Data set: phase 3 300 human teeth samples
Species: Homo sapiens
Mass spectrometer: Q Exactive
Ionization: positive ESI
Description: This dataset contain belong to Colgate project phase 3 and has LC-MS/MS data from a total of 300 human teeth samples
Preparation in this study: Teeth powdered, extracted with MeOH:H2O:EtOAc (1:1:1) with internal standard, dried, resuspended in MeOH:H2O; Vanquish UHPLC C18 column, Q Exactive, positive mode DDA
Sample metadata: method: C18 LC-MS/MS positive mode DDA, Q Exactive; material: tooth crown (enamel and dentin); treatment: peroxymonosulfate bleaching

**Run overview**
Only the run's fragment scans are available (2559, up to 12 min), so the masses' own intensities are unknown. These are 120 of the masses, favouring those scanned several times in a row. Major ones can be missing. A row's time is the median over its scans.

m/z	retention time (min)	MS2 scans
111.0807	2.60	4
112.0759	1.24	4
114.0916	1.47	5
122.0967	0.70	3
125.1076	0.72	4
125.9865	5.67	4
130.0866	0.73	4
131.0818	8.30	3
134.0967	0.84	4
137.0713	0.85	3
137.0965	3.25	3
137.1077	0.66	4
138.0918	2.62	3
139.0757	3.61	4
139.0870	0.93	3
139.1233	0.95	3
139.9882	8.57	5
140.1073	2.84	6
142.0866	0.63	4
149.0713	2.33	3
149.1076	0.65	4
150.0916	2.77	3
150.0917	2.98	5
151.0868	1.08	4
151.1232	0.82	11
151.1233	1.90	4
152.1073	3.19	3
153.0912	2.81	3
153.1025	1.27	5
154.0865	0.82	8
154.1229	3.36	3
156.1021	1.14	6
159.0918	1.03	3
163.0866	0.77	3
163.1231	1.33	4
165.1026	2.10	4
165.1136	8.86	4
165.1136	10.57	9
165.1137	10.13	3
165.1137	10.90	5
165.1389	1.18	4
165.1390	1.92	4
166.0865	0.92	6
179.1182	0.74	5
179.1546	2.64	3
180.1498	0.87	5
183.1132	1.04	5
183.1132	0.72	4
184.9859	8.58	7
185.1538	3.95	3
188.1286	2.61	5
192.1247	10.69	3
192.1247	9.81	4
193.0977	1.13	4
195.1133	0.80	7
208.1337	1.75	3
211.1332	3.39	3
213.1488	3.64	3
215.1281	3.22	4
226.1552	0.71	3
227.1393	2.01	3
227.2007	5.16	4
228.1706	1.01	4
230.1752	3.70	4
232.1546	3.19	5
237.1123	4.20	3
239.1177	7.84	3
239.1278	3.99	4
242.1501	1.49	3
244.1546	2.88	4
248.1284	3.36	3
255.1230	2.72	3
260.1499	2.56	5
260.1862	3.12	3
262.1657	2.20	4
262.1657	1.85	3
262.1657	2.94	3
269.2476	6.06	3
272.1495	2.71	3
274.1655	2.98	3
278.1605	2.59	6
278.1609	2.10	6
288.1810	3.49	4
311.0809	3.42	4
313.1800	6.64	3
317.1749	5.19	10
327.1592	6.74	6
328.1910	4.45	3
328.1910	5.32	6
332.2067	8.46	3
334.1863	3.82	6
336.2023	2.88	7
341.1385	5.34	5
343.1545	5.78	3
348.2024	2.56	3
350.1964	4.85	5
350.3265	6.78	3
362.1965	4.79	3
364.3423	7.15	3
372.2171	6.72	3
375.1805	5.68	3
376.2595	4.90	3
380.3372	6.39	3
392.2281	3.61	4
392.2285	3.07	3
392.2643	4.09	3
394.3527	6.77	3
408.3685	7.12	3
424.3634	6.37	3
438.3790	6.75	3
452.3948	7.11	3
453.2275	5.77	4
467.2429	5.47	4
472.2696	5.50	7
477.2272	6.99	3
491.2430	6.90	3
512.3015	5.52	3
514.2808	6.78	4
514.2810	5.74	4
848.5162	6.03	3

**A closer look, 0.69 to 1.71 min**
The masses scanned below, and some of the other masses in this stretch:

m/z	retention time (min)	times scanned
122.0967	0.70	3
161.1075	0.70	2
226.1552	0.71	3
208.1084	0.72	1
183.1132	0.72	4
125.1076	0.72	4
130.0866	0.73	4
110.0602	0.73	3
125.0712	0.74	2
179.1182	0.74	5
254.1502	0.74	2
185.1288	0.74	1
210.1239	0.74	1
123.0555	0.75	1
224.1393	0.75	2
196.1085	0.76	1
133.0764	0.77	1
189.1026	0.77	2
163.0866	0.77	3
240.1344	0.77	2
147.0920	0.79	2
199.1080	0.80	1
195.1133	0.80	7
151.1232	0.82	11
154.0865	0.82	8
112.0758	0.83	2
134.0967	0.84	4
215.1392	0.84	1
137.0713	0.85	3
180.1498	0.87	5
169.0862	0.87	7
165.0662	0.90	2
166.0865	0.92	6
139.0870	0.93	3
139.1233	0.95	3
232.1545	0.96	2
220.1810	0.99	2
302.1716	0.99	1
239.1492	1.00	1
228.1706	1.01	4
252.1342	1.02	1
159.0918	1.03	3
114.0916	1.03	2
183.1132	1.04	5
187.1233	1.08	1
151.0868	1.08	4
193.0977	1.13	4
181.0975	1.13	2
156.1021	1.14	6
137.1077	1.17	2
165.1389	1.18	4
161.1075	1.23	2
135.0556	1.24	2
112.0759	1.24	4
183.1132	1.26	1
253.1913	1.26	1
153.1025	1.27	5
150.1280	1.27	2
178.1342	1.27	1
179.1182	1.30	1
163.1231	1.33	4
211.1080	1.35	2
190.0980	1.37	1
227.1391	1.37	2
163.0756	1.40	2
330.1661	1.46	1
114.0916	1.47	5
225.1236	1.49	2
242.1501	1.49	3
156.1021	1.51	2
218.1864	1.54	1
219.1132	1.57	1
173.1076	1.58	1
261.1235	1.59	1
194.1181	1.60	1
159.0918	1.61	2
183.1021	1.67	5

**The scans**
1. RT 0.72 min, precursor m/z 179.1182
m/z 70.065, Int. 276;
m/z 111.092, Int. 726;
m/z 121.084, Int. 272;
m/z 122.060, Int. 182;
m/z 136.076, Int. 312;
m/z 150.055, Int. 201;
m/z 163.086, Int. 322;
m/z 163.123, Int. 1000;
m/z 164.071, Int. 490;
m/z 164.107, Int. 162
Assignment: Best ion formula, uncertain: C10H15N2O+. May be an in-source fragment.

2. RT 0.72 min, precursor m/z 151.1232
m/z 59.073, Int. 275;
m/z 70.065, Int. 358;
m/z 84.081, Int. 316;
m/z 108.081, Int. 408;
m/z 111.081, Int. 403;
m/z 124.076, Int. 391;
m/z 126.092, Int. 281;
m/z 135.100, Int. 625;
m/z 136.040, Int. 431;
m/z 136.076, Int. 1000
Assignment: Best ion formula, uncertain: C9H15N2+. A better scan would help confirm this. Some main peaks are unassigned, so the spectrum may be mixed.

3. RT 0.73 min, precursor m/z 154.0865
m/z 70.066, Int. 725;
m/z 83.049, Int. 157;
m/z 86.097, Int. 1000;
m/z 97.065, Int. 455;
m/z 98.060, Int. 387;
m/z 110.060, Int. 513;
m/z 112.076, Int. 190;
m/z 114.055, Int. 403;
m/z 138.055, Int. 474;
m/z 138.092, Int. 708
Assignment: Best ion formula, uncertain: C8H12NO2+. (p = 0.89).
Peak formulas, by exact mass: 138.055: C7H8NO2+ loss of CH4 | 114.055: C5H8NO2+ loss of C3H4 | 112.076: C6H10NO+ loss of C2H2O | 110.060: C6H8NO+ loss of C2H4O | 98.060: C5H8NO+ loss of C3H4O | 97.065: C6H9O+ loss of C2H3NO | 83.049: C5H7O+ loss of C3H5NO | 70.066: C4H8N+ loss of C4H4O2

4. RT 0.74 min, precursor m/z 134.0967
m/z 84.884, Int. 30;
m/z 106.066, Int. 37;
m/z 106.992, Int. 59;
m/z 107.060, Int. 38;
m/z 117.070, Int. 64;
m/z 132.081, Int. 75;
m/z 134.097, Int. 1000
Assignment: Ion C9H12N+, likely [M+H]+ of C9H11N; structure open.

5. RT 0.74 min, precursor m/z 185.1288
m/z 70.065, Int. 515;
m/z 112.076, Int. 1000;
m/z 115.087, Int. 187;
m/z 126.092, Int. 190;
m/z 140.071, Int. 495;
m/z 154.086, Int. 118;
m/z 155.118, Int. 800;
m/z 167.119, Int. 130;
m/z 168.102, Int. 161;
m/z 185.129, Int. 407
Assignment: The ion is C9H17N2O2+. (p = 0.99).
Peak formulas, by exact mass: 185.129: C9H17N2O2+ (precursor) | 168.102: C9H14NO2+ loss of NH3 | 167.119: C9H15N2O+ loss of H2O | 155.118: C8H15N2O+ loss of CH2O | 154.086: C8H12NO2+ loss of CH5N | 140.071: C7H10NO2+ loss of C2H7N | 126.092: C7H12NO+ loss of C2H5NO | 115.087: C5H11N2O+ loss of C4H6O | 112.076: C6H10NO+ loss of C3H7NO | 70.065: C4H8N+

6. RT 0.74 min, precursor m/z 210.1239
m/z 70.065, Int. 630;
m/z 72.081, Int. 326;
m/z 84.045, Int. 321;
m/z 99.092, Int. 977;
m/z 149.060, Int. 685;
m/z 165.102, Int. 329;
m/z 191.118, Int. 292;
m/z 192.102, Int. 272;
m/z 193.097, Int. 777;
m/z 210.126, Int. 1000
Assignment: The ion is C10H16N3O2+. (p = 0.97).
Peak formulas, by exact mass: 210.126: C10H16N3O2+ (precursor) | 193.097: C10H13N2O2+ loss of NH3 | 165.102: C9H13N2O+ loss of CH3NO | 149.060: C9H9O2+ loss of CH7N3 | 99.092: C5H11N2+ | 84.045: C4H6NO+ | 72.081: C4H10N+ | 70.065: C4H8N+

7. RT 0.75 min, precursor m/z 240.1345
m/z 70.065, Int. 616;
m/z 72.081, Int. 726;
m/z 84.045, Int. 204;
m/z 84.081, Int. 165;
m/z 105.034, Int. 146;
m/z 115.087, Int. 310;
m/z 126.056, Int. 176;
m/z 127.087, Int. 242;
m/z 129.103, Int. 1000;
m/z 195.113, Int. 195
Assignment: Ion C11H18N3O3+, likely [M+H]+ of C11H17N3O3; structure open. (p = 0.76).
Possible structures for C11H17N3O3 [M+H]+ (probability): O=C1CCC(C(=O)NCC(=O)N2CCCC2)N1, p=21% | none of these, p=79%
Peak formulas, by exact mass: 195.113: C10H15N2O2+ loss of CH3NO | 129.103: C6H13N2O+ | 127.087: C6H11N2O+ | 126.056: C6H8NO2+ | 115.087: C5H11N2O+ | 105.034: C7H5O+ | 84.081: C5H10N+ | 84.045: C4H6NO+ | 72.081: C4H10N+ | 70.065: C4H8N+

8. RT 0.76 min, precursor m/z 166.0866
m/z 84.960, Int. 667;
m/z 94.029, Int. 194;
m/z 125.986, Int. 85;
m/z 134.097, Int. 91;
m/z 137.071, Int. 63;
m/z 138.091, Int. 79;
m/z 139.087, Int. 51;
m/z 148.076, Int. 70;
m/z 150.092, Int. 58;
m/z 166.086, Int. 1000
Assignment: The ion is C9H12NO2+.

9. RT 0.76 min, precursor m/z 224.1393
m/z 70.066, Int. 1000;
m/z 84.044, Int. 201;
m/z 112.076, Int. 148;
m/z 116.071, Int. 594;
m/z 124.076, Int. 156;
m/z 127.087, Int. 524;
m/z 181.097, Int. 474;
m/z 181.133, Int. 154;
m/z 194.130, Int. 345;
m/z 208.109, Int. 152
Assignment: The ion is C11H18N3O2+. (p = 0.91).
Peak formulas, by exact mass: 208.109: C10H14N3O2+ loss of CH4 | 194.130: C10H16N3O+ loss of CH2O | 181.133: C10H17N2O+ loss of HNCO | 181.097: C9H13N2O2+ loss of C2H5N | 127.087: C6H11N2O+ loss of C5H7NO | 124.076: C7H10NO+ | 116.071: C5H10NO2+ | 112.076: C6H10NO+ | 84.044: C4H6NO+ | 70.066: C4H8N+

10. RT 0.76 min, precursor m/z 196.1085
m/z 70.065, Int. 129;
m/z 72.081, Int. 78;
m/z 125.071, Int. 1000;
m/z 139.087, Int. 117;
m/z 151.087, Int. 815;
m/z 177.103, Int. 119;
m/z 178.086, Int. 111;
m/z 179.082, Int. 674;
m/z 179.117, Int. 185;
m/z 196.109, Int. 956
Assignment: Best ion formula, uncertain: C9H14N3O2+. (p = 0.89).
Peak formulas, by exact mass: 196.109: C9H14N3O2+ (precursor) | 179.082: C9H11N2O2+ loss of NH3 | 151.087: C8H11N2O+ loss of CH3NO | 139.087: C7H11N2O+ loss of C2H3NO | 125.071: C6H9N2O+ loss of C3H5NO | 72.081: C4H10N+ | 70.065: C4H8N+

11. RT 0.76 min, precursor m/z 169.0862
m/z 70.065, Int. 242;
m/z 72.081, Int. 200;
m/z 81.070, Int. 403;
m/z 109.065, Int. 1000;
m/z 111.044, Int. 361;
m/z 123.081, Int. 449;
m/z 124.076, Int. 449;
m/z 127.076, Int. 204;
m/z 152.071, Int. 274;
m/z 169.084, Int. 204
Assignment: Losses from the precursor: C2H2O to 127.076, C2H4O2 to 109.065. Low-mass fragments fit 127.076 C7H11O2+, 124.076 C7H10NO+, 111.044 C6H7O2+, 109.065 C7H9O+, 81.070 C6H9+.

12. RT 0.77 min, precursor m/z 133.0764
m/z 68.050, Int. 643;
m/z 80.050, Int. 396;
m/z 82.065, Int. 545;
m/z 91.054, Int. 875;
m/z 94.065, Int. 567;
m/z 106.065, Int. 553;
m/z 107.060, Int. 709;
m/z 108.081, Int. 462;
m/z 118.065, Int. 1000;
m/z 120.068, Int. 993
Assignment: The ion is C8H9N2+. (p = 0.97).
Peak formulas, by exact mass: 120.068: C7H8N2+• | 107.060: C6H7N2+ loss of C2H2 | 106.065: C7H8N+ loss of HCN | 94.065: C6H8N+ loss of C2HN | 91.054: C7H7+ loss of CH2N2 | 80.050: C5H6N+ loss of C3H3N | 68.050: C4H6N+ loss of C4H3N

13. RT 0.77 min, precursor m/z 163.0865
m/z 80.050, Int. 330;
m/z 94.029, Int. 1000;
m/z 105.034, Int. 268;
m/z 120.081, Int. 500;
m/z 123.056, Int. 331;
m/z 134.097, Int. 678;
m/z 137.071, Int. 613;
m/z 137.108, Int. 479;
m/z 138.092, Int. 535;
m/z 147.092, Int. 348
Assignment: The ion is C9H11N2O+. (p = 0.97).
Peak formulas, by exact mass: 137.071: C7H9N2O+ loss of C2H2 | 123.056: C6H7N2O+ loss of C3H4 | 120.081: C8H10N+ loss of HNCO | 105.034: C7H5O+ loss of C2H6N2 | 94.029: C5H4NO+ loss of C4H7N | 80.050: C5H6N+ loss of C4H5NO

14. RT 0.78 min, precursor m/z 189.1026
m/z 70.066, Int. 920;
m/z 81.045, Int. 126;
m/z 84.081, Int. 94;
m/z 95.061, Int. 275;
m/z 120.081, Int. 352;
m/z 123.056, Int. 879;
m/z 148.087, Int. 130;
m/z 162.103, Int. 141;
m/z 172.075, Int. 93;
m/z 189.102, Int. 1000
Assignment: The ion is C11H13N2O+. (p = 0.94).
Peak formulas, by exact mass: 189.102: C11H13N2O+ (precursor) | 172.075: C11H10NO+ loss of NH3 | 123.056: C6H7N2O+ loss of C5H6 | 120.081: C8H10N+ loss of C3H3NO | 95.061: C5H7N2+ loss of C6H6O | 84.081: C5H10N+ | 81.045: C4H5N2+ | 70.066: C4H8N+

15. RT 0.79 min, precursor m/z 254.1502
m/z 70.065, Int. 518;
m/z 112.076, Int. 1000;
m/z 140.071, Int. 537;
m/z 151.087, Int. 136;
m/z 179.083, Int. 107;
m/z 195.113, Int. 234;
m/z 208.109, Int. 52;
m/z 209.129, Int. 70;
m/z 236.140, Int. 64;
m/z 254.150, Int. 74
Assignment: The ion is C12H20N3O3+. (p = 0.99). Likely class: Carboxylic acids and derivatives.
Peak formulas, by exact mass: 254.150: C12H20N3O3+ (precursor) | 236.140: C12H18N3O2+ loss of H2O | 209.129: C11H17N2O2+ loss of CH3NO | 195.113: C10H15N2O2+ loss of C2H5NO | 179.083: C9H11N2O2+ loss of C3H9NO | 151.087: C8H11N2O+ | 140.071: C7H10NO2+ | 112.076: C6H10NO+ | 70.065: C4H8N+

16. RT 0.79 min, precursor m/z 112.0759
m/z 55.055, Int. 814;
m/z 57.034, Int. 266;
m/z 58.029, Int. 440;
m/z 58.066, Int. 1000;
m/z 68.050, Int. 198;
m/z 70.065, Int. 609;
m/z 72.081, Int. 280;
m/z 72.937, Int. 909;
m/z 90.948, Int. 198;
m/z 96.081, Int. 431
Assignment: The ion is C6H10NO+. (p = 0.97).
Peak formulas, by exact mass: 70.065: C4H8N+ loss of C2H2O | 68.050: C4H6N+ loss of C2H4O | 58.066: C3H8N+ loss of C3H2O | 58.029: C2H4NO+ loss of C4H6 | 57.034: C3H5O+ loss of C3H5N | 55.055: C4H7+ loss of C2H3NO

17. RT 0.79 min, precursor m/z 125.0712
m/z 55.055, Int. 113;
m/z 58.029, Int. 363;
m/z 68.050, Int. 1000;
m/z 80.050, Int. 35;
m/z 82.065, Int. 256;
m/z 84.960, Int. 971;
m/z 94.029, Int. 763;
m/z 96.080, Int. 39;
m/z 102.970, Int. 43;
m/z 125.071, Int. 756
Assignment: Ion C6H9N2O+, likely [M+H]+ of C6H8N2O; structure open. (p = 0.98).
Possible structures for C6H8N2O [M+H]+ (probability): N-methyl-1H-pyrrole-2-carboxamide, CNC(=O)c1ccc[nH]1, p=50% | none of these, p=50%
Peak formulas, by exact mass: 125.071: C6H9N2O+ (precursor) | 94.029: C5H4NO+ loss of CH5N | 82.065: C5H8N+ loss of HNCO | 68.050: C4H6N+ loss of C2H3NO | 58.029: C2H4NO+ loss of C4H5N | 55.055: C4H7+ loss of C2H2N2O

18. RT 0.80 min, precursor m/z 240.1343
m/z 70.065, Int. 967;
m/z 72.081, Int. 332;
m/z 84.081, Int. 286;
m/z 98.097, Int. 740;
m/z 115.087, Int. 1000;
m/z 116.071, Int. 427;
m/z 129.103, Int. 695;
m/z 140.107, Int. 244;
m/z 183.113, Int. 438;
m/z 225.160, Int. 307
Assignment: Best ion formula, uncertain: C11H18N3O3+. A better scan would help confirm this. (p = 0.87).
Peak formulas, by exact mass: 183.113: C9H15N2O2+ loss of C2H3NO | 140.107: C8H14NO+ | 129.103: C6H13N2O+ | 116.071: C5H10NO2+ | 115.087: C5H11N2O+ | 98.097: C6H12N+ | 84.081: C5H10N+ | 72.081: C4H10N+ | 70.065: C4H8N+

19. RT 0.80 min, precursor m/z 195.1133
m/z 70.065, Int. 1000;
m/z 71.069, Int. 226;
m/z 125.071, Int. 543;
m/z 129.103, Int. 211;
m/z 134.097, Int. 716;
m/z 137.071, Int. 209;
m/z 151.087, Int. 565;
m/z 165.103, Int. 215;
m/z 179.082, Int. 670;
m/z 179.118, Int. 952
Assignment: Best ion formula, uncertain: C10H15N2O2+. (p = 0.78).
Peak formulas, by exact mass: 179.082: C9H11N2O2+ loss of CH4 | 165.103: C9H13N2O+ loss of CH2O | 151.087: C8H11N2O+ loss of C2H4O | 137.071: C7H9N2O+ loss of C3H6O | 134.097: C9H12N+ loss of CH3NO2 | 129.103: C6H13N2O+ loss of C4H2O | 125.071: C6H9N2O+ loss of C4H6O | 70.065: C4H8N+

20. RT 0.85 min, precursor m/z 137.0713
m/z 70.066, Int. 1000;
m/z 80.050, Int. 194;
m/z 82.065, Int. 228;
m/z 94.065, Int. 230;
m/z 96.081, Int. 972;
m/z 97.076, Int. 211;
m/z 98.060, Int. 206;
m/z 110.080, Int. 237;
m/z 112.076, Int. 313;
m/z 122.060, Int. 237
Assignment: Tentatively Cyclo-prolylglycine, O=C1NCC(=O)N2CCCC12 or a related isomer (C7H10N2O2, [M+H-H2O]+). (p = 0.53).
Peak formulas, by exact mass: 98.060: C5H8NO+ loss of C2HN | 94.065: C6H8N+ loss of HNCO | 82.065: C5H8N+ loss of C2HNO | 80.050: C5H6N+ loss of C2H3NO | 70.066: C4H8N+ loss of C3HNO

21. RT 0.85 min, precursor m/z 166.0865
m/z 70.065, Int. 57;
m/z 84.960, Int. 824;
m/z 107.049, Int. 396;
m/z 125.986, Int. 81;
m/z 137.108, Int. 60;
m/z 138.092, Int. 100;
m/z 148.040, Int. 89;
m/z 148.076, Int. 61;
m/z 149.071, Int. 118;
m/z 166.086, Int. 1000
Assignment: Ion C9H12NO2+, likely [M+H]+ of C9H11NO2; structure open.

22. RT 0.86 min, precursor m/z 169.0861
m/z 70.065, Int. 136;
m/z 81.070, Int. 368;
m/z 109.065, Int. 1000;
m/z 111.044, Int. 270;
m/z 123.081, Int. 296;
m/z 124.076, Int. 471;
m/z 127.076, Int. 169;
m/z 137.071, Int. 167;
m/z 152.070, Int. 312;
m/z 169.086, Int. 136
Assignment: Losses from the precursor: C2H2O to 127.076, C2H4O2 to 109.065. Low-mass fragments fit 137.071 C7H9N2O+, 127.076 C7H11O2+, 124.076 C7H10NO+, 111.044 C6H7O2+, 109.065 C7H9O+, 81.070 C6H9+.

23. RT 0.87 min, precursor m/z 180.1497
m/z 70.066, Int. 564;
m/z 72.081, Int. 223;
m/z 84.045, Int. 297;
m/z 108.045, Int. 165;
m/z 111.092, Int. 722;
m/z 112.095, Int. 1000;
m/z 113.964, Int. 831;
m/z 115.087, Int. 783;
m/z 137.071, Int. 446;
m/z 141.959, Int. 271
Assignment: The ion is C10H18N3+. A better scan would help confirm this. Some main peaks are unassigned, so the spectrum may be mixed.

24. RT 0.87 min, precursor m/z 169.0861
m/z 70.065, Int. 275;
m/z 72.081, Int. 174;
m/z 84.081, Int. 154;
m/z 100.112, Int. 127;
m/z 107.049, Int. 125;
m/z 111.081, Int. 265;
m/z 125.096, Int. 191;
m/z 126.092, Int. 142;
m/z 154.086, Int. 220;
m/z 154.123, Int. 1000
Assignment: Losses from the precursor: CO2 to 125.096. Low-mass fragments fit 125.096 C8H13O+, 111.081 C7H11O+, 107.049 C7H7O+.

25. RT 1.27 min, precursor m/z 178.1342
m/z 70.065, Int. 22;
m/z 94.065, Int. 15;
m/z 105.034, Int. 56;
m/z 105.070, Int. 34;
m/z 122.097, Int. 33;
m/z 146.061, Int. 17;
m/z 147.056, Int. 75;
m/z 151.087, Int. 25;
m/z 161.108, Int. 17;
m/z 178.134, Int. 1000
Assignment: Best ion formula, uncertain: C10H16N3+. Another ion of the same compound would help confirm this.

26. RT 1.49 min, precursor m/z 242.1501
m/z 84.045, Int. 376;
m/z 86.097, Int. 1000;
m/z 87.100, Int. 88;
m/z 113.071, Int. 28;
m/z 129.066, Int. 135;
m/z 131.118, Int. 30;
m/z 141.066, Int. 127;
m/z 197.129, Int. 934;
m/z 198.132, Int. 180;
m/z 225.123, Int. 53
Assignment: Tentatively CC(C)CC1NC(=O)C(CCC(N)=O)NC1=O or a related isomer (C11H19N3O3, [M+H]+). (p = 0.51). Likely class: Carboxylic acids and derivatives.
Peak formulas, by exact mass: 225.123: C11H17N2O3+ loss of NH3 | 197.129: C10H17N2O2+ loss of CH3NO | 141.066: C6H9N2O2+ | 129.066: C5H9N2O2+ | 86.097: C5H12N+ | 84.045: C4H6NO+

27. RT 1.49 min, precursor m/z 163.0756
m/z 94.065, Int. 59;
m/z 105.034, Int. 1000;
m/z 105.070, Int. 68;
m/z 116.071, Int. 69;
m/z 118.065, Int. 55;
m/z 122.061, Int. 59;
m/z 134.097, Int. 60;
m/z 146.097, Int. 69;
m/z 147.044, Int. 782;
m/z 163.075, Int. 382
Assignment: Ion C10H11O2+, likely [M+H]+ of C10H10O2; structure open. (p = 0.81).
Possible structures for C10H10O2 [M+H]+ (probability): Benzoylacetone, CC(=O)CC(=O)c1ccccc1, p=20% | Allyl benzoate, C=CCOC(=O)c1ccccc1, p=4% | none of these, p=76%
Peak formulas, by exact mass: 163.075: C10H11O2+ (precursor) | 147.044: C9H7O2+ loss of CH4 | 105.070: C8H9+ loss of C2H2O2 | 105.034: C7H5O+ loss of C3H6O

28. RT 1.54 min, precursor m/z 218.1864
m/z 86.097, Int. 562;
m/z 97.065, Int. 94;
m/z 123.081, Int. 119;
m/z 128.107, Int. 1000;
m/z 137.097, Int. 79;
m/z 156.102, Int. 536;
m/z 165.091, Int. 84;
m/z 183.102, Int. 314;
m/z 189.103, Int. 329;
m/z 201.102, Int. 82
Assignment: Best ion formula, uncertain: C10H24N3O2+. (p = 0.71).
Peak formulas, by exact mass: 128.107: C7H14NO+ loss of C3H10N2O | 97.065: C6H9O+ | 86.097: C5H12N+

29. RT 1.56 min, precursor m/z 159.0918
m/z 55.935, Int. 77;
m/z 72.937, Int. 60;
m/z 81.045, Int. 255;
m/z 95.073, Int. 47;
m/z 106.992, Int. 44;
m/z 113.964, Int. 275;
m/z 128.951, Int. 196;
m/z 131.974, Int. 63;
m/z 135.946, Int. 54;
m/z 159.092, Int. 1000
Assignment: Ion C10H11N2+, likely [M+H]+ of C10H10N2; structure open.

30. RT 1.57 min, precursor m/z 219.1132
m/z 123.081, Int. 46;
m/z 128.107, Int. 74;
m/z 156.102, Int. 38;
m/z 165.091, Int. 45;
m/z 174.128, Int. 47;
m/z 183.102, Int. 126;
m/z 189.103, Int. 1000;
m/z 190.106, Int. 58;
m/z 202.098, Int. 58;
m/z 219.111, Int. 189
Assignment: Ion C12H15N2O2+, likely [M+H]+ of C12H14N2O2; structure open. (p = 0.76).
Peak formulas, by exact mass: 219.111: C12H15N2O2+ (precursor) | 189.103: C11H13N2O+ loss of CH2O | 165.091: C10H13O2+ loss of C2H2N2

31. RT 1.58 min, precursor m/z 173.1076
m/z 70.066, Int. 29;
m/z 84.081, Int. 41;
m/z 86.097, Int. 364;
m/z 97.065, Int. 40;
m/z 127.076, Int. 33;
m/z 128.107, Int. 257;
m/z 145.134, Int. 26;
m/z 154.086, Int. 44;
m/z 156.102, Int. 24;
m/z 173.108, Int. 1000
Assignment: Best ion formula, uncertain: C11H13N2+.

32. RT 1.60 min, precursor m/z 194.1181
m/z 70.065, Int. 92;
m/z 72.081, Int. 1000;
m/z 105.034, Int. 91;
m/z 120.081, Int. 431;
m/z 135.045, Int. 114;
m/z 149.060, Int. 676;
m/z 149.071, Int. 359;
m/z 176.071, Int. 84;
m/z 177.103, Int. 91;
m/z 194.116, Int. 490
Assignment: Ion C11H16NO2+, likely [M+H]+ of C11H15NO2; structure open. (p = 0.82).
Peak formulas, by exact mass: 194.116: C11H16NO2+ (precursor) | 149.060: C9H9O2+ loss of C2H7N | 135.045: C8H7O2+ loss of C3H9N | 120.081: C8H10N+ loss of C3H6O2 | 105.034: C7H5O+ loss of C4H11NO | 72.081: C4H10N+ | 70.065: C4H8N+

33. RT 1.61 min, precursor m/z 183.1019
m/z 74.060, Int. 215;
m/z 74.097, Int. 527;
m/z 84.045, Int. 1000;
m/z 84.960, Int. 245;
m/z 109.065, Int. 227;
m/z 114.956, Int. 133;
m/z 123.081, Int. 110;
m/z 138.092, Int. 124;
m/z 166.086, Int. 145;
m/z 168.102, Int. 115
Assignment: Best ion formula, uncertain: C10H15O3+. A better scan would help confirm this. Some main peaks are unassigned, so the spectrum may be mixed.

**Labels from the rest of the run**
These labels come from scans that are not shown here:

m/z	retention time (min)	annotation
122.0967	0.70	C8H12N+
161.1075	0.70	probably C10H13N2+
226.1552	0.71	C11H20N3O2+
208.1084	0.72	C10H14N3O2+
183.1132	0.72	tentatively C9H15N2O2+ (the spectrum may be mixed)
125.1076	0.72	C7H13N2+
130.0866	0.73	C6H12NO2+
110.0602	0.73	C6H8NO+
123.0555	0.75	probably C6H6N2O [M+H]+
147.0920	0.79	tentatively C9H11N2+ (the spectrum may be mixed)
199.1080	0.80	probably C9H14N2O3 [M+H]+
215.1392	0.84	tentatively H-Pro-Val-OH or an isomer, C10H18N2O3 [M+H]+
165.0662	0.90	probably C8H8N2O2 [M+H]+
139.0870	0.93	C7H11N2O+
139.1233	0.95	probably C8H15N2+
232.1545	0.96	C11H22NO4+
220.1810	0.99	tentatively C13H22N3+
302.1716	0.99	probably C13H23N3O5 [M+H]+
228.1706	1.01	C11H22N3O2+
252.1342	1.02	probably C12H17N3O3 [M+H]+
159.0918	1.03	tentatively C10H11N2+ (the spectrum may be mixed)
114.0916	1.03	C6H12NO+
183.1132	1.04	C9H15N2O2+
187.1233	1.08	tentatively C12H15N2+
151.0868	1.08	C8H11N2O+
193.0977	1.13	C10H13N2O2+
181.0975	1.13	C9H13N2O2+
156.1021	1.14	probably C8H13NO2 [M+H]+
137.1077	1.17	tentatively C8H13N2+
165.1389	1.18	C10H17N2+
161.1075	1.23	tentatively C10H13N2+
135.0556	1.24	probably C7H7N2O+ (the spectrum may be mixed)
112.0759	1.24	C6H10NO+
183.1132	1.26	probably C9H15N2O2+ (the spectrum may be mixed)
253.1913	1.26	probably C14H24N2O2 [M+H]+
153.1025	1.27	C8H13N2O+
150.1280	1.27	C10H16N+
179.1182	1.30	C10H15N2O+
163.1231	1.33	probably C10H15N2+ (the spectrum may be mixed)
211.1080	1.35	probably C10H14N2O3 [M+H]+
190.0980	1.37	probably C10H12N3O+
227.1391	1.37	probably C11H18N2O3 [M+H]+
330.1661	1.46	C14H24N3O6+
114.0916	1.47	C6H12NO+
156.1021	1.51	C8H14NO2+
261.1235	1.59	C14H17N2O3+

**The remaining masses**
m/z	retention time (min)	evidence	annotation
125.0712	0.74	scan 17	probably C6H8N2O [M+H]+
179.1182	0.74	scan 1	tentatively C10H15N2O+
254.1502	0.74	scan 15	C12H20N3O3+
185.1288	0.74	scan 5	C9H17N2O2+
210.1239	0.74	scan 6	C10H16N3O2+
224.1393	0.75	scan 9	C11H18N3O2+
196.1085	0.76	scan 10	tentatively C9H14N3O2+
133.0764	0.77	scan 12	C8H9N2+
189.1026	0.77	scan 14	C11H13N2O+
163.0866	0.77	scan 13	C9H11N2O+
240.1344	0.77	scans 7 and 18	probably C11H17N3O3 [M+H]+
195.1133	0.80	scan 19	tentatively C10H15N2O2+
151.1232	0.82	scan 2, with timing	probably [M+NH4]+ of the molecule that gives 134.0967 (C9H11N)
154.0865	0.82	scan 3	tentatively C8H12NO2+
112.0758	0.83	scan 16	C6H10NO+
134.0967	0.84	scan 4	probably C9H11N [M+H]+
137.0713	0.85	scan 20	tentatively Cyclo-prolylglycine or an isomer, C7H10N2O2 [M+H-H2O]+
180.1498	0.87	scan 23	probably C10H18N3+ (the spectrum may be mixed)
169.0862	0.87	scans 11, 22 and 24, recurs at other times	unknown (perhaps background, or a peak's tail)
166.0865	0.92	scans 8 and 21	probably C9H11NO2 [M+H]+
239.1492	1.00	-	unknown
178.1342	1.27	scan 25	tentatively C10H16N3+
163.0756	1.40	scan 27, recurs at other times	probably C10H10O2 [M+H]+ (perhaps background, or a peak's tail)
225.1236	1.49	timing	probably [M+H-NH3]+ of the molecule that gives 242.1501 (tentatively CC(C)CC1NC(=O)C(CCC(N)=O)NC1=O or an isomer)
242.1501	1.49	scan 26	tentatively CC(C)CC1NC(=O)C(CCC(N)=O)NC1=O or an isomer, C11H19N3O3 [M+H]+
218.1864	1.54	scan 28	tentatively C10H24N3O2+
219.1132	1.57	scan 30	probably C12H14N2O2 [M+H]+
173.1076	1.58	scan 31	tentatively C11H13N2+
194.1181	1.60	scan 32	probably C11H15NO2 [M+H]+
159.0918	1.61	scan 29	probably C10H10N2 [M+H]+
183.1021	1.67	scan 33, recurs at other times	tentatively C10H15O3+ (the spectrum may be mixed) (perhaps background, or a peak's tail)

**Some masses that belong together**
- At 0.84 min, 2 masses probably come from one molecule, C9H11N: 134.0967 [M+H]+ and 151.1232 [M+NH4]+.
- At 1.49 min, 2 masses probably come from one molecule, tentatively CC(C)CC1NC(=O)C(CCC(N)=O)NC1=O or an isomer (C11H19N3O3): 242.1501 [M+H]+ and 225.1236 [M+H-NH3]+.